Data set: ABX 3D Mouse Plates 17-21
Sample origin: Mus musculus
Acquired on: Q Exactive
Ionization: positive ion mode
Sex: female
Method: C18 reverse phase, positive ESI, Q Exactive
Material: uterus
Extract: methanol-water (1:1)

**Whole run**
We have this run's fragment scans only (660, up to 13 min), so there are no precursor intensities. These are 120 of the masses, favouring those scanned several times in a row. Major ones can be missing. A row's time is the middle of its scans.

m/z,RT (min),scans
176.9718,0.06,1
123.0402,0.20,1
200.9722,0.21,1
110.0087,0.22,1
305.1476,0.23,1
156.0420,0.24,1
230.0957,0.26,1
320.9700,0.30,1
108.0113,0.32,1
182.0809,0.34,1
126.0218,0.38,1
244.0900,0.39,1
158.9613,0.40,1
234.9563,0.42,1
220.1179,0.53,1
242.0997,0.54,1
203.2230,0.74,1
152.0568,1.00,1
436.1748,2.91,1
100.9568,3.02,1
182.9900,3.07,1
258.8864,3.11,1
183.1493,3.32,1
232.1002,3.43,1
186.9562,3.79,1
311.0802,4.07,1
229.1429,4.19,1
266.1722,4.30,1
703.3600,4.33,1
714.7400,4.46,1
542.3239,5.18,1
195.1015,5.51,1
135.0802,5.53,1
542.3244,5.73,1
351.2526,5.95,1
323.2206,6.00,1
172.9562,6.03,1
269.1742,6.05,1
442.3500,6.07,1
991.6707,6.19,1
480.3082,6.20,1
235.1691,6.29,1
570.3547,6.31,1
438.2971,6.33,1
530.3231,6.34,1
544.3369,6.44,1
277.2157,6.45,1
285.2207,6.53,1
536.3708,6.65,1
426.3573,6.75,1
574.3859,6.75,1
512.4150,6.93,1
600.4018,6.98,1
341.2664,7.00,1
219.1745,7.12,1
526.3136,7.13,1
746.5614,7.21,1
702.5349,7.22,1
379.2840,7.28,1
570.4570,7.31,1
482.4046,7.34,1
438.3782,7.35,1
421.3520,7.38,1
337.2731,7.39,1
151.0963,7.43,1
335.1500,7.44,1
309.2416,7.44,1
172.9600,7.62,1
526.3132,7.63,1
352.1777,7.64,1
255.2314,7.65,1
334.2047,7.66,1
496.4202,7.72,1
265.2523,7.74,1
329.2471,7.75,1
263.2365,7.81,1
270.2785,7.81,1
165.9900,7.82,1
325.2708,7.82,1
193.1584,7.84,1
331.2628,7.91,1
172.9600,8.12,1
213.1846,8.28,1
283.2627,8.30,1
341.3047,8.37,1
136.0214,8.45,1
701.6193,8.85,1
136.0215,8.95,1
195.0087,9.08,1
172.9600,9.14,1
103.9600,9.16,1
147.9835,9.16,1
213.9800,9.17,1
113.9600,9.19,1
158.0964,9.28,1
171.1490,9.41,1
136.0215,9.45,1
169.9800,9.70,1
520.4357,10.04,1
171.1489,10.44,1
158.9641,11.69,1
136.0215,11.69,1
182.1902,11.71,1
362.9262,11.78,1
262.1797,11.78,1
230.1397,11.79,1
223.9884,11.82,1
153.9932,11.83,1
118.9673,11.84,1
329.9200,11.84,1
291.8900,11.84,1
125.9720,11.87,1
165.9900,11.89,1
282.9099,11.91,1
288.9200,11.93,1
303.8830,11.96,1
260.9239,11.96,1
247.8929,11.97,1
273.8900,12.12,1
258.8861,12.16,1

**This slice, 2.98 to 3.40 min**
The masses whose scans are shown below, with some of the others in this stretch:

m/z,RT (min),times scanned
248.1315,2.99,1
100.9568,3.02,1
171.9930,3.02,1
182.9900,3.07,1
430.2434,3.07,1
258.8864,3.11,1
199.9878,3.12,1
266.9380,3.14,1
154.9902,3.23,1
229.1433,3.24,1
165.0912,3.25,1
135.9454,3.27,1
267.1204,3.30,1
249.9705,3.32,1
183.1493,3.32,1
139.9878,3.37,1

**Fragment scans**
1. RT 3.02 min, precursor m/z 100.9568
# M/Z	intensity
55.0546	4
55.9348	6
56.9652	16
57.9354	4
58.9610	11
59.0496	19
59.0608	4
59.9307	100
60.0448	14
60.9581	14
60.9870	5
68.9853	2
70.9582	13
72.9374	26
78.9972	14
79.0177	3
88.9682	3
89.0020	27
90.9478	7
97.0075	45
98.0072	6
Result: No formula scored well. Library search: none.

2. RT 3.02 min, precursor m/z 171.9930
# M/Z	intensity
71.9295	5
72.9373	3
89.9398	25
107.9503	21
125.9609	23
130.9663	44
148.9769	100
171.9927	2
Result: Reads as inorganic or metal-containing ion. (p = 0.80)

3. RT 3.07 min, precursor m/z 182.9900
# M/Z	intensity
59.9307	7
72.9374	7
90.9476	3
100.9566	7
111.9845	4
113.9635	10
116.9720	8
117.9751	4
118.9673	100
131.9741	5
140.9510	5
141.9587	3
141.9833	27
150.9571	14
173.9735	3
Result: Reads as inorganic or metal-containing ion. (p = 0.80)

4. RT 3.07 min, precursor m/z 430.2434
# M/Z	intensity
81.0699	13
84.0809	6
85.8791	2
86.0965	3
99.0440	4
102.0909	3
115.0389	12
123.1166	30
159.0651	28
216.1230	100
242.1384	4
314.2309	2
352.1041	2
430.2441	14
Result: Likely COC(=O)CCC(=O)OCCN1C(C)(C)CC(OC(=O)CCC(=O)OC)CC1(C)C (C21H35NO8, [M+H]+). (p = 0.77).
Peak assignments:
- 81.0699: C6H9+
- 84.0809: C5H10N+ tetrahydropyridinium (piperidine type)
- 99.0440: C5H7O2+
- 115.0389: C5H7O3+
- 123.1166: C9H15+
- 159.0651: C7H11O4+
- 216.1230: C10H18NO4+
- 242.1384: C12H20NO4+
- 430.2441: C21H36NO8+ precursor
Ranked candidates for C21H35NO8 [M+H]+:
- COC(=O)CCC(=O)OCCN1C(C)(C)CC(OC(=O)CCC(=O)OC)CC1(C)C, p=0.77
- something else, p=0.23

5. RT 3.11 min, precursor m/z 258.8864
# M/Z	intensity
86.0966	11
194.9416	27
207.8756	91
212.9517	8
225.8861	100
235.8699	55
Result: Likely iron adduct ion: Fe2C4H5NO5+. (p = 0.76)

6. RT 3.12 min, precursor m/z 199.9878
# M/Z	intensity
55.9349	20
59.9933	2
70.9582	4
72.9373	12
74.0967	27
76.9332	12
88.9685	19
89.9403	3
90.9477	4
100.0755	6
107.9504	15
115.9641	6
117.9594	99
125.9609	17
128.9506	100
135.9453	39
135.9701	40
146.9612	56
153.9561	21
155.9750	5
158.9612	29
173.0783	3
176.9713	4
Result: Reads as inorganic or metal-containing ion. (p = 0.80)

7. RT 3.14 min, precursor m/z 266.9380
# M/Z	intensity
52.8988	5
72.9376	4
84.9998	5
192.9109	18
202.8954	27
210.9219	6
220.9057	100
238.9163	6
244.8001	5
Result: Reads as inorganic or metal-containing ion. (p = 0.80)

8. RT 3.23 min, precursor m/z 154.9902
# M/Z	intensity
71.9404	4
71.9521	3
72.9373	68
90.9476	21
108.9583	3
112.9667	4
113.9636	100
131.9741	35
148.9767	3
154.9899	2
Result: Reads as inorganic or metal-containing ion. (p = 0.80)

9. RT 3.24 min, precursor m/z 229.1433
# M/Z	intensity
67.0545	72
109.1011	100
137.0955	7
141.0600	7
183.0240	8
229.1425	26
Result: Ion C12H21O4+, likely [M+H]+ of C12H20O4; structure open. (p = 0.86).
Peak assignments:
- 67.0545: C5H7+
- 109.1011: C8H13+
- 137.0955: C9H13O+ (C3H8O3 lost)
- 229.1425: C12H21O4+ precursor
Ranked candidates for C12H20O4 [M+H]+:
- dimethyl (E)-3,7-dimethyloct-2-enedioate, COC(=O)C=C(C)CCCC(C)C(=O)OC, p=0.22
- dimethyl 1-propan-2-ylcyclopentane-1,3-dicarboxylate, COC(=O)C1CCC(C(=O)OC)(C(C)C)C1, p=0.06
- something else, p=0.72

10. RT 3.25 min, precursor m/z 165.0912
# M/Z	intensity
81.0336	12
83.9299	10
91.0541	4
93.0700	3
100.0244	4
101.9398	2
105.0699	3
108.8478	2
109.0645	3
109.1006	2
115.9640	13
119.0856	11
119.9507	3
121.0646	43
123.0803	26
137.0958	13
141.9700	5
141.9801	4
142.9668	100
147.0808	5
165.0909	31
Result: The ion is C10H13O2+.

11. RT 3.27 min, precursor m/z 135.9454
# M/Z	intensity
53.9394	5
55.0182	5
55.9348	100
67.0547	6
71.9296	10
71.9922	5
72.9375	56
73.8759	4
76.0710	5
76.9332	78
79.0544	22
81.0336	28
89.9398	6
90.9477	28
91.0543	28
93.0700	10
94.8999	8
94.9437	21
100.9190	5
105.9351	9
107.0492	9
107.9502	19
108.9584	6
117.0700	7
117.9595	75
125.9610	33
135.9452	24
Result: Reads as inorganic or metal-containing ion. (p = 0.80)

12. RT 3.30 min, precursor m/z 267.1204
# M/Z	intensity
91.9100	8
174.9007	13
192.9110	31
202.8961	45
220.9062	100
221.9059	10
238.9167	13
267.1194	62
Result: Reads as inorganic or metal-containing ion. (p = 0.80)

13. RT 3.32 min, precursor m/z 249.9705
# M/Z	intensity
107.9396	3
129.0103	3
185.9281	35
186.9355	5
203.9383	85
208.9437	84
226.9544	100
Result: Reads as inorganic or metal-containing ion. (p = 0.80)

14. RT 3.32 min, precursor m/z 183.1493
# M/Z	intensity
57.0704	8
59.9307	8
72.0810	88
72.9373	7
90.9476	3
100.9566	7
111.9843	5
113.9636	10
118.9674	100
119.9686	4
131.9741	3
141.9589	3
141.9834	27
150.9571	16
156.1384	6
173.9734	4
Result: Best ion formula, uncertain: C10H19N2O+. Much of the strong signal is not assigned to this ion.

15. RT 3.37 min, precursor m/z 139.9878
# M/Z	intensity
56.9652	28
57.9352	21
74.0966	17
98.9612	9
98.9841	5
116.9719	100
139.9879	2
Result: Reads as inorganic or metal-containing ion. (p = 0.80)

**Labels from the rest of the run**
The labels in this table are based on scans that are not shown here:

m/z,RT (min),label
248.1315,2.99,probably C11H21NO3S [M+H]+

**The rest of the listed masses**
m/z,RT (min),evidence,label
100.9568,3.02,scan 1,unknown
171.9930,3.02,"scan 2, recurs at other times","probably an inorganic or metal-containing ion (perhaps background, or a peak's tail)"
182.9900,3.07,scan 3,probably an inorganic or metal-containing ion
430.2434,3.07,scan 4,"likely COC(=O)CCC(=O)OCCN1C(C)(C)CC(OC(=O)CCC(=O)OC)CC1(C)C, C21H35NO8 [M+H]+, usually a lab contaminant"
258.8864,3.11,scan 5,probably an iron adduct ion
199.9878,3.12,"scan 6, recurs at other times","probably an inorganic or metal-containing ion (perhaps background, or a peak's tail)"
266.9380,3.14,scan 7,probably an inorganic or metal-containing ion
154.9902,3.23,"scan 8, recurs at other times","probably an inorganic or metal-containing ion (perhaps background, or a peak's tail)"
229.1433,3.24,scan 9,probably C12H20O4 [M+H]+
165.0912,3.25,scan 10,probably C10H13O2+
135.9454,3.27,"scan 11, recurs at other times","probably an inorganic or metal-containing ion (perhaps background, or a peak's tail)"
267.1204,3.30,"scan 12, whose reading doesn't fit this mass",unknown
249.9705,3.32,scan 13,probably an inorganic or metal-containing ion
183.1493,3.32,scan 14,tentatively C10H19N2O+ (the spectrum may be mixed)
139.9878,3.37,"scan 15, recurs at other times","probably an inorganic or metal-containing ion (perhaps background, or a peak's tail)"